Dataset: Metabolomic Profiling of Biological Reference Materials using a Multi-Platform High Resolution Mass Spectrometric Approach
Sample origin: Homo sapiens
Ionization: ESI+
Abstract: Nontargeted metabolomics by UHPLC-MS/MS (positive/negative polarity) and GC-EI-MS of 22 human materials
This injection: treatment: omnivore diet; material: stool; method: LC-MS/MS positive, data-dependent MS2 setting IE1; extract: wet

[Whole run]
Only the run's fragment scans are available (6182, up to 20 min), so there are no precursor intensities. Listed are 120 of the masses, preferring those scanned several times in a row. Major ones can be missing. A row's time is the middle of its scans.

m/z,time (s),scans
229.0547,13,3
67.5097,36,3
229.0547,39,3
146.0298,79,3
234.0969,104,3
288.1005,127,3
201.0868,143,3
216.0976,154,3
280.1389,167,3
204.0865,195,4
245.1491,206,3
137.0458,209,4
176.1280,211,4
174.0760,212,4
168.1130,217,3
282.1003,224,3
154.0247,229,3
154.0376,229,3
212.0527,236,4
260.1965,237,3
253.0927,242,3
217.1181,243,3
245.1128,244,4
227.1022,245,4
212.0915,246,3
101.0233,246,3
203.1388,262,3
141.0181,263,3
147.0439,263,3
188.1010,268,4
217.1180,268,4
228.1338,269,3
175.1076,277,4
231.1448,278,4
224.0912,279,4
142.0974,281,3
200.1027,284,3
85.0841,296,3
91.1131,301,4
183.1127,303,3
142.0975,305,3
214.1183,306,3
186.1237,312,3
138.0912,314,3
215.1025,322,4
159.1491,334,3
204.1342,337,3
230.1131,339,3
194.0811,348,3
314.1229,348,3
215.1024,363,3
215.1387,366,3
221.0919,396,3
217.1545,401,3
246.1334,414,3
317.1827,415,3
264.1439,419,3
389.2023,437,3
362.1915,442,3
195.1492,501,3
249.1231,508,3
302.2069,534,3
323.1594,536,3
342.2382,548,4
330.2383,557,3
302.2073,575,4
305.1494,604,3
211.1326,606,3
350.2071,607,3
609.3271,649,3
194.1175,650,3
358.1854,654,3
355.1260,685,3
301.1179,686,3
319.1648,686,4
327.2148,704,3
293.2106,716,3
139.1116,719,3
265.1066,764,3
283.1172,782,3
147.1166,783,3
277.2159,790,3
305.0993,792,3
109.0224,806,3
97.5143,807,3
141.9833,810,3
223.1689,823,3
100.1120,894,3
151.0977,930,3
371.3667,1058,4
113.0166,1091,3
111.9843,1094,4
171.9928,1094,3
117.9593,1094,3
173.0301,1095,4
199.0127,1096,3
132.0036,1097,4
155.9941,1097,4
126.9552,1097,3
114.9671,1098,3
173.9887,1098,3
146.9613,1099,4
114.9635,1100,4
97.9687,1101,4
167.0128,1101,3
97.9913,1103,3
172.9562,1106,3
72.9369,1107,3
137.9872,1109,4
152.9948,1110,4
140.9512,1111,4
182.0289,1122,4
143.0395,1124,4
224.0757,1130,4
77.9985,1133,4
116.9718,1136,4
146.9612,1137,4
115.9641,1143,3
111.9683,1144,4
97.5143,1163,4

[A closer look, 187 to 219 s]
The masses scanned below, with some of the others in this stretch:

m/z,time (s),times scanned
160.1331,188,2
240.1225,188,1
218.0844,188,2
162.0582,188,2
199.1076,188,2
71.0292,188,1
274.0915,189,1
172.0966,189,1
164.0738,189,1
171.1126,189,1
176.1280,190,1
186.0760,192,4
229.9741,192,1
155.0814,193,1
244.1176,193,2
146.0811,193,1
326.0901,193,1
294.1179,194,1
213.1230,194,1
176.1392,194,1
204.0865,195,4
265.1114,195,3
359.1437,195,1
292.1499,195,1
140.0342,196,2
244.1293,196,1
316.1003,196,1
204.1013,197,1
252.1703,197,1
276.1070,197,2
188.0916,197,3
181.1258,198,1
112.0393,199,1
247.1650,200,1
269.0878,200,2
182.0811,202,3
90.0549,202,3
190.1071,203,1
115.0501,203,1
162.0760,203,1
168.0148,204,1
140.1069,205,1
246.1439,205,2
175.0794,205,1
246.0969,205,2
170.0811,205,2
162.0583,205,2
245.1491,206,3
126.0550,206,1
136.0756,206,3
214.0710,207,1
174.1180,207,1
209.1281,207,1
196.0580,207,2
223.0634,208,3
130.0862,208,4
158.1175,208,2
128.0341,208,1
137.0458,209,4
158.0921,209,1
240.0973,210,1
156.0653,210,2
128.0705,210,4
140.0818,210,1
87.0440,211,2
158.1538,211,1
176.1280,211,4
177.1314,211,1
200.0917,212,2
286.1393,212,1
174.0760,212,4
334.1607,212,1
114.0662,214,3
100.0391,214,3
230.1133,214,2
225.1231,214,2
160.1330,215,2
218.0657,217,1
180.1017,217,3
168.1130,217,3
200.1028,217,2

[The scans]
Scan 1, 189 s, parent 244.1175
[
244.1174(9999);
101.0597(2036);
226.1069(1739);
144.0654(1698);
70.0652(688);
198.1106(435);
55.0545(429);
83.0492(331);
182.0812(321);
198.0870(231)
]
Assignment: Ion formula C11H18NO5+; adduct and structure open. Likely class: Carboxylic acids and derivatives.
Annotated peaks:
- 55.0545: C4H7+ (loss of C7H11NO5)
- 70.0652: C4H8N+ (loss of C7H10O5)
- 83.0492: C5H7O+ (loss of C6H11NO4)
- 101.0597: C5H9O2+ (loss of C6H9NO3)
- 144.0654: C6H10NO3+ (loss of C5H8O2)
- 182.0812: C9H12NO3+ (loss of C2H6O2)
- 226.1069: C11H16NO4+ (loss of H2O)
- 244.1174: C11H18NO5+ precursor

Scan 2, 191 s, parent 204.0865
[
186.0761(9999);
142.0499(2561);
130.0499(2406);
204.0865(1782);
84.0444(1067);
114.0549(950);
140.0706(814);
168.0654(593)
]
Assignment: Ion formula C8H14NO5+; adduct and structure open.
Annotated peaks:
- 84.0444: C4H6NO+ (loss of C4H8O4)
- 114.0549: C5H8NO2+ (loss of C3H6O3)
- 130.0499: C5H8NO3+ (loss of C3H6O2)
- 140.0706: C7H10NO2+ (loss of CH2O2 + H2O)
- 142.0499: C6H8NO3+ (loss of C2H6O2)
- 168.0654: C8H10NO3+ (loss of 2 H2O)
- 186.0761: C8H12NO4+ (loss of H2O)
- 204.0865: C8H14NO5+ precursor

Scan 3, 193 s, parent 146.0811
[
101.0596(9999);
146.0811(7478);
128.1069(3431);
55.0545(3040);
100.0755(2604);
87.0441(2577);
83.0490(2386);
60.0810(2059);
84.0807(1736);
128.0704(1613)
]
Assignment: Ion formula C6H12NO3+; adduct and structure open.
Annotated peaks:
- 55.0545: C4H7+ (loss of C2H5NO3)
- 60.0810: C3H10N+ (loss of C3H2O3)
- 83.0490: C5H7O+ (loss of CH5NO2)
- 84.0807: C5H10N+ (loss of CH2O3)
- 87.0441: C4H7O2+ (loss of C2H5NO)
- 100.0755: C5H10NO+ (loss of CH2O2)
- 101.0596: C5H9O2+ (loss of CH3NO)
- 128.0704: C6H10NO2+ (loss of H2O)
- 146.0811: C6H12NO3+ precursor

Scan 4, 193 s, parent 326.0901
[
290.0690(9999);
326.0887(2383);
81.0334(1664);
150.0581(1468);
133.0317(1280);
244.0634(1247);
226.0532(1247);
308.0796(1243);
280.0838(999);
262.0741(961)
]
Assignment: Likely formula C11H19NO8S ([M+H]+, ion C11H20NO8S+). Likely class: Carboxylic acids and derivatives.
Annotated peaks:
- 81.0334: C5H5O+
- 133.0317: C5H9O2S+ (loss of C6H11NO6)
- 150.0581: C5H12NO2S+ (loss of C6H8O6)
- 226.0532: C10H12NO3S+
- 244.0634: C10H14NO4S+
- 262.0741: C10H16NO5S+ (loss of CH2O2 + H2O)
- 280.0838: C10H18NO6S+ (loss of CH2O2)
- 290.0690: C11H16NO6S+ (loss of 2 H2O)
- 308.0796: C11H18NO7S+ (loss of H2O)
- 326.0887: C11H20NO8S+ precursor
Chance of each structure for C11H19NO8S [M+H]+:
- CSCCC(NC(=O)C1OC(O)C(O)C(O)C1O)C(=O)O (in silico) 0.17
- other 0.83

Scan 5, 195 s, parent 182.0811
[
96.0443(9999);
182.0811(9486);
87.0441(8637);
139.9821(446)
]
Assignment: Ion formula C9H12NO3+; adduct and structure open.
Annotated peaks:
- 87.0441: C4H7O2+ (loss of C5H5NO)
- 96.0443: C5H6NO+ (loss of C4H6O2)
- 182.0811: C9H12NO3+ precursor
Chance of each structure for C9H11NO3 [M+H]+:
- 4-(4-oxo-1-pyridinyl)butanoic acid, O=C(O)CCCn1ccc(=O)cc1 0.37
- O=C([O-])CCC[n+]1cccc(O)c1 (in silico) 0.03
- other 0.60

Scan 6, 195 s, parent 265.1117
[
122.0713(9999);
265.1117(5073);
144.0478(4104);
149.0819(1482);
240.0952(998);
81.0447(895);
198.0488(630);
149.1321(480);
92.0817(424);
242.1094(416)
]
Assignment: Ion formula C12H17N4OS+; adduct and structure open. Likely class: Diazines.
Annotated peaks:
- 81.0447: C4H5N2+ (loss of C8H12N2OS)
- 122.0713: C6H8N3+ (loss of C6H9NOS)
- 144.0478: C6H10NOS+ (loss of C6H7N3)
- 149.0819: C7H9N4+ (loss of C5H8OS)
- 265.1117: C12H17N4OS+ precursor

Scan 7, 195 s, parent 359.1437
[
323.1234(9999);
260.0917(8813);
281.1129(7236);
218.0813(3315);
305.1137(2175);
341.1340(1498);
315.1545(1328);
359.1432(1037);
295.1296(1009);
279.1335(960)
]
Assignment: Likely formula C15H22N2O8 ([M+H]+, ion C15H23N2O8+).
Annotated peaks:
- 218.0813: C12H12NO3+
- 260.0917: C14H14NO4+
- 279.1335: C14H19N2O4+ (loss of CH4O4)
- 281.1129: C13H17N2O5+ (loss of C2H6O3)
- 295.1296: C14H19N2O5+ (loss of CH2O2 + H2O)
- 305.1137: C15H17N2O5+ (loss of 3 H2O)
- 315.1545: C14H23N2O6+ (loss of CO2)
- 323.1234: C15H19N2O6+ (loss of 2 H2O)
- 341.1340: C15H21N2O7+ (loss of H2O)
- 359.1432: C15H23N2O8+ precursor

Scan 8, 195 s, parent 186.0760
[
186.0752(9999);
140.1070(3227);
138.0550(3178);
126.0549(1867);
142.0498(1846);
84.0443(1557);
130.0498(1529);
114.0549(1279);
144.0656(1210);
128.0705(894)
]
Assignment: Ion formula C8H12NO4+; adduct and structure open.
Annotated peaks:
- 84.0443: C4H6NO+ (loss of C4H6O3)
- 114.0549: C5H8NO2+ (loss of C3H4O2)
- 126.0549: C6H8NO2+ (loss of C2H4O2)
- 128.0705: C6H10NO2+ (loss of C2H2O2)
- 130.0498: C5H8NO3+ (loss of C3H4O)
- 138.0550: C7H8NO2+ (loss of CH4O2)
- 142.0498: C6H8NO3+ (loss of C2H4O)
- 144.0656: C6H10NO3+ (loss of C2H2O)
- 186.0752: C8H12NO4+ precursor

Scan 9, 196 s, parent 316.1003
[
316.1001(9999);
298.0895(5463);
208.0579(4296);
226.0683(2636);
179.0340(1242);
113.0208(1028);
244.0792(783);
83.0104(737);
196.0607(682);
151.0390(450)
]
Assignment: Likely formula C11H19NO8 ([M+Na]+, ion C11H19NNaO8+).
Annotated peaks:
- 83.0104: C2H4NaO2+
- 113.0208: C3H6NaO3+
- 151.0390: C8H7O3+
- 179.0340: C9H7O4+
- 196.0607: C9H10NO4+
- 208.0579: C8H11NNaO4+ (loss of C3H8O4)
- 226.0683: C8H13NNaO5+ (loss of C3H6O3)
- 244.0792: C8H15NNaO6+ (loss of C3H4O2)
- 298.0895: C11H17NNaO7+ (loss of H2O)
- 316.1001: C11H19NNaO8+ precursor
Chance of each structure for C11H19NO8 [M+Na]+:
- N-Acetylmuramic Acid, CC(=O)NC1C(O)OC(CO)C(O)C1OC(C)C(=O)O 0.28
- other 0.72

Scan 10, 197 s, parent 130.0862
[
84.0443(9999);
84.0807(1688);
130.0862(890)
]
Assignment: Ion formula C6H12NO2+; adduct and structure open.
Annotated peaks:
- 84.0443: C4H6NO+ (loss of C2H6O)
- 84.0807: C5H10N+ (loss of CH2O2)
- 130.0862: C6H12NO2+ precursor

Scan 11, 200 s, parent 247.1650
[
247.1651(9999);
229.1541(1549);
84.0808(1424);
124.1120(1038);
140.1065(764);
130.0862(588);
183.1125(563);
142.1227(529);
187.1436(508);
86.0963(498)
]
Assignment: [M+H]+ of C11H22N2O4; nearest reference C(=O)(O)C(CCCCNCC(C)O)NC(C)=O, or a close isomer. Ambiguous: CC(=O)NC(CCCCNC(C)CO)C(=O)O fits too.
Annotated peaks:
- 84.0808: C5H10N+ (loss of C6H13NO4)
- 124.1120: C8H14N+ (loss of C3H9NO4)
- 130.0862: C6H12NO2+ (loss of C5H11NO2)
- 142.1227: C8H16NO+ (loss of C3H7NO3)
- 187.1436: C9H19N2O2+ (loss of C2H4O2)
- 229.1541: C11H21N2O3+ (loss of H2O)
- 247.1651: C11H23N2O4+ precursor

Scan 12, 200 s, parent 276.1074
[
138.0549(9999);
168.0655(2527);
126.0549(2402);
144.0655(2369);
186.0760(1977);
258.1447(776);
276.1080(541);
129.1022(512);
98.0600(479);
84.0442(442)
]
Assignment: Ion formula C11H18NO7+; adduct and structure open. Likely class: Organooxygen compounds.
Annotated peaks:
- 84.0442: C4H6NO+ (loss of C7H12O6)
- 98.0600: C5H8NO+ (loss of C6H10O6)
- 126.0549: C6H8NO2+ (loss of C5H10O5)
- 138.0549: C7H8NO2+ (loss of C4H10O5)
- 144.0655: C6H10NO3+ (loss of C5H8O4)
- 168.0655: C8H10NO3+ (loss of C3H8O4)
- 186.0760: C8H12NO4+ (loss of C3H6O3)
- 276.1080: C11H18NO7+ precursor

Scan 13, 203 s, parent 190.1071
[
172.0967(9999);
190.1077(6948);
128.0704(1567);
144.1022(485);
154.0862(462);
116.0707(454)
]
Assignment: Ion formula C8H16NO4+; adduct and structure open.
Annotated peaks:
- 116.0707: C5H10NO2+ (loss of C3H6O2)
- 128.0704: C6H10NO2+ (loss of C2H6O2)
- 144.1022: C7H14NO2+ (loss of CH2O2)
- 154.0862: C8H12NO2+ (loss of 2 H2O)
- 172.0967: C8H14NO3+ (loss of H2O)
- 190.1077: C8H16NO4+ precursor

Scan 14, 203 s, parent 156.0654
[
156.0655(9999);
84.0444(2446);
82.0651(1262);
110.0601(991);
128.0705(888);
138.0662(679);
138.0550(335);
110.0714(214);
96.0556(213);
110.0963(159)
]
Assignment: Ion formula C7H10NO3+; adduct and structure open.
Annotated peaks:
- 82.0651: C5H8N+ (loss of C2H2O3)
- 84.0444: C4H6NO+ (loss of C3H4O2)
- 110.0601: C6H8NO+ (loss of CH2O2)
- 128.0705: C6H10NO2+ (loss of CO)
- 138.0550: C7H8NO2+ (loss of H2O)
- 156.0655: C7H10NO3+ precursor

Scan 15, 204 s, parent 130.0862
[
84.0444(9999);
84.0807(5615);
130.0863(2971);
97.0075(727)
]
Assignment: Tentatively Pipecolic acid, O=C(O)C1CCCCN1 (C6H11NO2, [M+H]+). Likely class: Carboxylic acids and derivatives.
Annotated peaks:
- 84.0444: C4H6NO+ (loss of C2H6O)
- 84.0807: C5H10N+ (loss of CH2O2)
- 130.0863: C6H12NO2+ precursor
Chance of each structure for C6H11NO2 [M+H]+:
- Pipecolic acid, O=C(O)C1CCCCN1 0.68
- other 0.32

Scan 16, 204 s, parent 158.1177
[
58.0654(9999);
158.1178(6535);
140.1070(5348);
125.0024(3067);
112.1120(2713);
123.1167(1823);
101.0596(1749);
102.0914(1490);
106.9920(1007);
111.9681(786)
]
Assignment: Ion formula C8H16NO2+; adduct and structure open.
Annotated peaks:
- 58.0654: C3H8N+ (loss of C5H8O2)
- 101.0596: C5H9O2+ (loss of C3H7N)
- 102.0914: C5H12NO+ (loss of C3H4O)
- 112.1120: C7H14N+ (loss of CH2O2)
- 140.1070: C8H14NO+ (loss of H2O)
- 158.1178: C8H16NO2+ precursor

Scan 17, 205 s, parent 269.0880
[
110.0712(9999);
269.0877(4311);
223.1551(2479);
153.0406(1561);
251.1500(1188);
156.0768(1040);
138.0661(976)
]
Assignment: Likely formula C10H12N4O5 ([M+H]+, ion C10H13N4O5+).
Annotated peaks:
- 110.0712: C5H8N3+ (loss of C5H5NO5)
- 138.0661: C6H8N3O+ (loss of C4H5NO4)
- 153.0406: C5H5N4O2+ (loss of C5H8O3)
- 156.0768: C6H10N3O2+ (loss of C4H3NO3)
- 269.0877: C10H13N4O5+ precursor

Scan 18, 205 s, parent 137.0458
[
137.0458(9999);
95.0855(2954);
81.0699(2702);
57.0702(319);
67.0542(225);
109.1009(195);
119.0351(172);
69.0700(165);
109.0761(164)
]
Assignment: Likely formula C5H4N4O ([M+H]+, ion C5H5N4O+).

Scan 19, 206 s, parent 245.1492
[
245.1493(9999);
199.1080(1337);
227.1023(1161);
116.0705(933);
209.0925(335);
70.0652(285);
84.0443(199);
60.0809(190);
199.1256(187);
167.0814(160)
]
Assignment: Best ion formula, uncertain: C11H21N2O4+.
Annotated peaks:
- 60.0809: C3H10N+ (loss of C8H11NO4)
- 70.0652: C4H8N+ (loss of C7H13NO4)
- 84.0443: C4H6NO+ (loss of C7H15NO3)
- 116.0705: C5H10NO2+ (loss of C6H11NO2)
- 167.0814: C8H11N2O2+
- 199.1080: C9H15N2O3+ (loss of C2H6O)
- 245.1493: C11H21N2O4+ precursor

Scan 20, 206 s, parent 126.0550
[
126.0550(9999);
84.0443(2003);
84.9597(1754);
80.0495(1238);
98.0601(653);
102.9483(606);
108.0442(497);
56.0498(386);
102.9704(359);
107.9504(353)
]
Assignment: Ion formula C6H8NO2+; adduct and structure open.
Annotated peaks:
- 56.0498: C3H6N+ (loss of C3H2O2)
- 80.0495: C5H6N+ (loss of CH2O2)
- 84.0443: C4H6NO+ (loss of C2H2O)
- 98.0601: C5H8NO+ (loss of CO)
- 108.0442: C6H6NO+ (loss of H2O)
- 126.0550: C6H8NO2+ precursor

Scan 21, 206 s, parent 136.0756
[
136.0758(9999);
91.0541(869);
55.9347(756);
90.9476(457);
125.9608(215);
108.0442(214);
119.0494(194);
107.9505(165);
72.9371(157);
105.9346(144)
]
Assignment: Best ion formula, uncertain: C8H10NO+. This scan alone may not settle the call.

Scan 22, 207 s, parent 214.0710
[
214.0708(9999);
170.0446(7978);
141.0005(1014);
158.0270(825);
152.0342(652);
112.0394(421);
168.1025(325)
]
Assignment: Likely formula C9H11NO5 ([M+H]+, ion C9H12NO5+).
Annotated peaks:
- 112.0394: C5H6NO2+ (loss of C4H6O3)
- 152.0342: C7H6NO3+ (loss of C2H6O2)
- 170.0446: C7H8NO4+ (loss of C2H4O)
- 214.0708: C9H12NO5+ precursor

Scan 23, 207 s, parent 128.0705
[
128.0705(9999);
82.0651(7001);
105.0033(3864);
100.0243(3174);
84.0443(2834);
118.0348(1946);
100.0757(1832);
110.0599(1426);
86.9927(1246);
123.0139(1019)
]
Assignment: Ion formula C6H10NO2+; adduct and structure open.
Annotated peaks:
- 82.0651: C5H8N+ (loss of CH2O2)
- 84.0443: C4H6NO+ (loss of C2H4O)
- 100.0757: C5H10NO+ (loss of CO)
- 110.0599: C6H8NO+ (loss of H2O)
- 128.0705: C6H10NO2+ precursor

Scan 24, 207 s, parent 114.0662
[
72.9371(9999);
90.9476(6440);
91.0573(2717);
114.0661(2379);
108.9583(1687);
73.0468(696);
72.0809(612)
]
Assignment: Ion formula C4H8N3O+; adduct and structure open. This scan alone may not settle the call. Some main peaks are unassigned, so the spectrum may be mixed.

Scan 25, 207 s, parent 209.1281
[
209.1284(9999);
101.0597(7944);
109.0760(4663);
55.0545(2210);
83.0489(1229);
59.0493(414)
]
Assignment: Best ion formula, uncertain: C11H17N2O2+.
Annotated peaks:
- 55.0545: C4H7+ (loss of C7H10N2O2)
- 59.0493: C3H7O+ (loss of C8H10N2O)
- 83.0489: C5H7O+ (loss of C6H10N2O)
- 101.0597: C5H9O2+ (loss of C6H8N2)
- 109.0760: C6H9N2+ (loss of C5H8O2)
- 209.1284: C11H17N2O2+ precursor

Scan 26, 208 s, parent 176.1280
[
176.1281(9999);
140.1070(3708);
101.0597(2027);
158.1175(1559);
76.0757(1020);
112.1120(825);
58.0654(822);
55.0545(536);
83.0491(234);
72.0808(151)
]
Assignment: Tentatively 5-(2-hydroxypropylamino)pentanoic acid, CC(O)CNCCCCC(=O)O (C8H17NO3, [M+H]+).
Annotated peaks:
- 55.0545: C4H7+ (loss of C4H11NO3)
- 58.0654: C3H8N+ (loss of C5H10O3)
- 72.0808: C4H10N+ (loss of C4H8O3)
- 76.0757: C3H10NO+ (loss of C5H8O2)
- 83.0491: C5H7O+
- 101.0597: C5H9O2+ (loss of C3H9NO)
- 112.1120: C7H14N+ (loss of CH2O2 + H2O)
- 140.1070: C8H14NO+ (loss of 2 H2O)
- 158.1175: C8H16NO2+ (loss of H2O)
- 176.1281: C8H18NO3+ precursor
Chance of each structure for C8H17NO3 [M+H]+:
- 5-(2-hydroxypropylamino)pentanoic acid, CC(O)CNCCCCC(=O)O 0.65
- other 0.35

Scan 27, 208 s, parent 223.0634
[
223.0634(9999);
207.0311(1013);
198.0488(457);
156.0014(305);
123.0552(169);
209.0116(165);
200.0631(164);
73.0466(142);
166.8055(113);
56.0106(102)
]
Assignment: Reads as siloxane background ion.

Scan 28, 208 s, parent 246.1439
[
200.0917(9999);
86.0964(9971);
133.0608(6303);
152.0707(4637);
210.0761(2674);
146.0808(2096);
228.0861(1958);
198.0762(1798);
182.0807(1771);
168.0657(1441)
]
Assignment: Likely formula C10H19N3O4 ([M+H]+, ion C10H20N3O4+). Likely class: Carboxylic acids and derivatives. This scan alone may not settle the call.
Annotated peaks:
- 86.0964: C5H12N+ (loss of C5H8N2O4)
- 133.0608: C4H9N2O3+ (loss of C6H11NO)
- 146.0808: C6H12NO3+ (loss of C4H8N2O)
- 152.0707: C8H10NO2+
- 168.0657: C8H10NO3+
- 182.0807: C9H12NO3+
- 200.0917: C9H14NO4+ (loss of CH6N2)
Chance of each structure for C10H19N3O4 [M+H]+:
- leucylasparagine, CC(C)CC(N)C(=O)NC(CC(N)=O)C(=O)O 0.07
- Ile-Asn, CCC(C)C(N)C(=O)NC(CC(N)=O)C(=O)O 0.04
- other 0.89

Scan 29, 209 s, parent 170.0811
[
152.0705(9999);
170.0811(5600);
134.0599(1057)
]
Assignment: C8H11NO3, seen as [M+H]+; assigned to pyridoxine, Cc1ncc(CO)c(CO)c1O.
Annotated peaks:
- 134.0599: C8H8NO+ (loss of 2 H2O)
- 152.0705: C8H10NO2+ (loss of H2O)
- 170.0811: C8H12NO3+ precursor
Chance of each structure for C8H11NO3 [M+H]+:
- pyridoxine, Cc1ncc(CO)c(CO)c1O 0.90
- other 0.10

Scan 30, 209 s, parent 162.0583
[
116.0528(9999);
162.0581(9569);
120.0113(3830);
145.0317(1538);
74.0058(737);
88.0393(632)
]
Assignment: Tentatively S-allyl-L-cysteine, C=CCSCC(N)C(=O)O (C6H11NO2S, [M+H]+). Likely class: Carboxylic acids and derivatives.
Annotated peaks:
- 74.0058: C2H4NS+ (loss of C4H8O2)
- 88.0393: C3H6NO2+ (loss of C3H6S)
- 116.0528: C5H10NS+ (loss of CH2O2)
- 120.0113: C3H6NO2S+ (loss of C3H6)
- 145.0317: C6H9O2S+ (loss of NH3)
- 162.0581: C6H12NO2S+ precursor
Chance of each structure for C6H11NO2S [M+H]+:
- S-allyl-L-cysteine, C=CCSCC(N)C(=O)O 0.58
- 6-methylthiomorpholine-3-carboxylic acid, CC1CNC(C(=O)O)CS1 0.05
- 5-methylthiomorpholine-3-carboxylic acid, CC1CSCC(C(=O)O)N1 0.03
- other 0.34

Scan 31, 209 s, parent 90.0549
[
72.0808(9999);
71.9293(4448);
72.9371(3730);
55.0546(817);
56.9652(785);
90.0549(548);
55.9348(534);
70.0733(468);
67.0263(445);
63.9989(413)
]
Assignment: Best ion formula, uncertain: C3H8NO2+. Some main peaks are unassigned, so the spectrum may be mixed.

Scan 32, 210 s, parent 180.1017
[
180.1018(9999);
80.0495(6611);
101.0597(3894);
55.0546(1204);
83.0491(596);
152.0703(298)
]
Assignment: [M]+ of C10H14NO2, probably carboxybutylpyridinium, O=C(O)CCCC[n+]1ccccc1.
Annotated peaks:
- 55.0546: C4H7+ (loss of C6H7NO2)
- 80.0495: C5H6N+ (loss of C5H8O2)
- 83.0491: C5H7O+ (loss of C5H7NO)
- 101.0597: C5H9O2+ (piece *CCCCC(=O)O)
- 152.0703: C8H10NO2+ (loss of C2H4)
- 180.1018: C10H14NO2+ precursor
Chance of each structure for C10H14NO2 [M]+:
- carboxybutylpyridinium, O=C(O)CCCC[n+]1ccccc1 0.75
- other 0.25

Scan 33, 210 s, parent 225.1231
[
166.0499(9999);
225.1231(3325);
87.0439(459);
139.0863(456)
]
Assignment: Likely formula C11H17N2O3 ([M]+, ion C11H17N2O3+). Likely class: Pyridines and derivatives.
Annotated peaks:
- 87.0439: C4H7O2+ (loss of C7H10N2O)
- 139.0863: C7H11N2O+ (loss of C4H6O2)
- 166.0499: C8H8NO3+ (loss of C3H9N)
- 225.1231: C11H17N2O3+ precursor
Chance of each structure for C11H17N2O3 [M]+:
- C[N+](C)(C)CCOC(=O)c1cccnc1O (in silico) 0.23
- other 0.77

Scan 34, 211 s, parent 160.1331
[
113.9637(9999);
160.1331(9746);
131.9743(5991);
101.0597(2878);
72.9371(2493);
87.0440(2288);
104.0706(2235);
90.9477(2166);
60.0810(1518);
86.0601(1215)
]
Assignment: Best ion formula, uncertain: C8H18NO2+.

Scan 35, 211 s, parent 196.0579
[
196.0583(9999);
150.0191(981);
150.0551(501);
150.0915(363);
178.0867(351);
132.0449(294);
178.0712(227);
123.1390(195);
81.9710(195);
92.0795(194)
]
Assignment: Ion formula C7H11NNaO4+; adduct and structure open. Another ion of the same compound would help confirm this.

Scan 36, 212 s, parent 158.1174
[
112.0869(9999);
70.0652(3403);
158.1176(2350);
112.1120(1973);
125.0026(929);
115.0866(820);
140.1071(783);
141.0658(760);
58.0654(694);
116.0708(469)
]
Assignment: Likely formula C8H15NO2 ([M+H]+, ion C8H16NO2+).

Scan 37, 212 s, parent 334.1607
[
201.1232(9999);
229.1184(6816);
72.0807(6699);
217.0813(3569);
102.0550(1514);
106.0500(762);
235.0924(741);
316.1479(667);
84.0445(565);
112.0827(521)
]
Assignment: Likely Val-Glu-Ser, CC(C)C(N)C(=O)NC(CCC(=O)O)C(=O)NC(CO)C(=O)O or a close isomer (C13H23N3O7, [M+H]+).
Annotated peaks:
- 72.0807: C4H10N+
- 84.0445: C4H6NO+
- 102.0550: C4H8NO2+
- 106.0500: C3H8NO3+
- 201.1232: C9H17N2O3+ (loss of C4H7NO4)
- 217.0813: C8H13N2O5+ (loss of C5H11NO2)
- 229.1184: C10H17N2O4+ (loss of C3H7NO3)
- 235.0924: C8H15N2O6+ (loss of C5H9NO)

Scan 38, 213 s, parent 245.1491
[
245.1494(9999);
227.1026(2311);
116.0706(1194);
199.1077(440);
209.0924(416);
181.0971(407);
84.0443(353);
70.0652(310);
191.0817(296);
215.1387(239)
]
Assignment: Best ion formula, uncertain: C11H21N2O4+.

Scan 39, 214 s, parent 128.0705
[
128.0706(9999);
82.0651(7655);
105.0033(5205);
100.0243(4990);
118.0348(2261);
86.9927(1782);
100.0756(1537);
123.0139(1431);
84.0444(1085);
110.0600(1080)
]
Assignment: Ion formula C6H10NO2+; adduct and structure open.

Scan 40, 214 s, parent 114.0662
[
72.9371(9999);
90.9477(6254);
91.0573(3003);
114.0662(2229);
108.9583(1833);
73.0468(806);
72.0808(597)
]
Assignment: Ion formula C4H8N3O+; adduct and structure open. This scan alone may not settle the call. Some main peaks are unassigned, so the spectrum may be mixed.

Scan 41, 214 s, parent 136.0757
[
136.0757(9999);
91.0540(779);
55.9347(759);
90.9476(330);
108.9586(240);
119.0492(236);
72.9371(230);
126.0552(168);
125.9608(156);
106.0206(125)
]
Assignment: Best ion formula, uncertain: C8H10NO+.

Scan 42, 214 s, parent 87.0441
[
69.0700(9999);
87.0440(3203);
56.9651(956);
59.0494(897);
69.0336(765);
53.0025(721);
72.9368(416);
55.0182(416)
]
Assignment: Ion formula C4H7O2+; adduct and structure open. This scan alone may not settle the call. Some main peaks are unassigned, so the spectrum may be mixed.

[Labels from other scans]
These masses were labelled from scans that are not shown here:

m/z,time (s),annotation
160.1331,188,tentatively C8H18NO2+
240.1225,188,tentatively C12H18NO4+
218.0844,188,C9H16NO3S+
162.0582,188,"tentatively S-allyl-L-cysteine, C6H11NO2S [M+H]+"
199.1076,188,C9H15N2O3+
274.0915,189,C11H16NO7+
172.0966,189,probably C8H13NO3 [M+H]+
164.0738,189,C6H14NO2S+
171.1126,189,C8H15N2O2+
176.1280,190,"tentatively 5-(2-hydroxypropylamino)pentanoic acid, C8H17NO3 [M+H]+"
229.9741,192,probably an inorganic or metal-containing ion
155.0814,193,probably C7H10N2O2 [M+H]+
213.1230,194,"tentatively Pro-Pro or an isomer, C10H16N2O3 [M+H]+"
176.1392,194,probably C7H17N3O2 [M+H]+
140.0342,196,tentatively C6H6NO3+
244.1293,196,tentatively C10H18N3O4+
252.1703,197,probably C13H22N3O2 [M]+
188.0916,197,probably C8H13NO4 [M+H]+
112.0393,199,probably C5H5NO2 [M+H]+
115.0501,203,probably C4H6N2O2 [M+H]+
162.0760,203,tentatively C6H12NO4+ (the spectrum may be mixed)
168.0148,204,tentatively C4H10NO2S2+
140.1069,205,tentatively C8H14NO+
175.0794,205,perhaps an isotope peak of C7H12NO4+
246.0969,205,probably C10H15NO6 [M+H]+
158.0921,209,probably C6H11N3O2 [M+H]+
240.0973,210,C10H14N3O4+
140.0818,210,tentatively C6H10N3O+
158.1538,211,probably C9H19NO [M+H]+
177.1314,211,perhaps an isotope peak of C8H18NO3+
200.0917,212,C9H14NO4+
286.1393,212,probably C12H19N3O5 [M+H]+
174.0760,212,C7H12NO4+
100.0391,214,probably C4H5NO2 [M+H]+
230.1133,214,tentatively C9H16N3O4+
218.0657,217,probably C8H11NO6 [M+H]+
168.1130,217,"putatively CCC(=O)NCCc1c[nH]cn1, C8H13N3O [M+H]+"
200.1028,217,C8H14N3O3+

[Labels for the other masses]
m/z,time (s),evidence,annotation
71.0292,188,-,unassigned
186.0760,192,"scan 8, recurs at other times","C8H12NO4+ (perhaps background, or a peak's tail)"
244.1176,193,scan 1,C11H18NO5+
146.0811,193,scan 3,C6H12NO3+
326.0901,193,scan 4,probably C11H19NO8S [M+H]+
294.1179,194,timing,probably [M+H]+ of the molecule that gives 316.1003 (C11H19NO8)
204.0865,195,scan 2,C8H14NO5+
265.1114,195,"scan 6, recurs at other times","C12H17N4OS+ (perhaps background, or a peak's tail)"
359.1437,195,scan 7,probably C15H22N2O8 [M+H]+
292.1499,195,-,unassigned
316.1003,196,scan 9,probably C11H19NO8 [M+Na]+
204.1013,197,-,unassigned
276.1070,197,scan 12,C11H18NO7+
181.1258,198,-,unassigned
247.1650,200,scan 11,"tentatively CC(=O)NC(CCCCNCC(C)O)C(=O)O or an isomer, C11H22N2O4 [M+H]+"
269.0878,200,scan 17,probably C10H12N4O5 [M+H]+
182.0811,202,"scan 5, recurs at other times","C9H12NO3+ (perhaps background, or a peak's tail)"
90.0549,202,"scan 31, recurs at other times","tentatively C3H8NO2+ (the spectrum may be mixed) (perhaps background, or a peak's tail)"
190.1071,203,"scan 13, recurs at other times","C8H16NO4+ (perhaps background, or a peak's tail)"
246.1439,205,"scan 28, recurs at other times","probably C10H19N3O4 [M+H]+ (perhaps background, or a peak's tail)"
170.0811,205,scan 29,"pyridoxine, C8H11NO3 [M+H]+"
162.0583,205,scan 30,"tentatively S-allyl-L-cysteine, C6H11NO2S [M+H]+"
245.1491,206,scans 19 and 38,tentatively C11H21N2O4+
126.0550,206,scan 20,C6H8NO2+
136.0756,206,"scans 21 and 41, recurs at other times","tentatively C8H10NO+ (perhaps background, or a peak's tail)"
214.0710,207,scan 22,probably C9H11NO5 [M+H]+
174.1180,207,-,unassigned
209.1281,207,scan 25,tentatively C11H17N2O2+
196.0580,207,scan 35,probably C7H11NNaO4+
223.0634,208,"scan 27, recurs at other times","probably a siloxane background ion (perhaps background, or a peak's tail)"
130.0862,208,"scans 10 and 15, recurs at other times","tentatively Pipecolic acid, C6H11NO2 [M+H]+ (perhaps background, or a peak's tail)"
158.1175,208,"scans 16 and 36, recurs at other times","probably C8H15NO2 [M+H]+ (perhaps background, or a peak's tail)"
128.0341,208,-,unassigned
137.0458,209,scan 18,probably C5H4N4O [M+H]+
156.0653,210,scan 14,C7H10NO3+
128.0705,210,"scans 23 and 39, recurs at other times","C6H10NO2+ (perhaps background, or a peak's tail)"
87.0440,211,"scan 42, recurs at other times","probably C4H7O2+ (the spectrum may be mixed) (perhaps background, or a peak's tail)"
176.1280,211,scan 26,"tentatively 5-(2-hydroxypropylamino)pentanoic acid, C8H17NO3 [M+H]+"
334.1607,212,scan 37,"likely Val-Glu-Ser or an isomer, C13H23N3O7 [M+H]+"
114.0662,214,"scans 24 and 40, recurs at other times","probably C4H8N3O+ (the spectrum may be mixed) (perhaps background, or a peak's tail)"
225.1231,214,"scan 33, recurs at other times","probably C11H17N2O3 [M]+ (perhaps background, or a peak's tail)"
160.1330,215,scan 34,tentatively C8H18NO2+
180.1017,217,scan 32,"likely carboxybutylpyridinium, C10H14NO2 [M]+"

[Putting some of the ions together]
- At 196 s, 2 masses probably come from one molecule, C11H19NO8: 316.1003 [M+Na]+ and 294.1179 [M+H]+.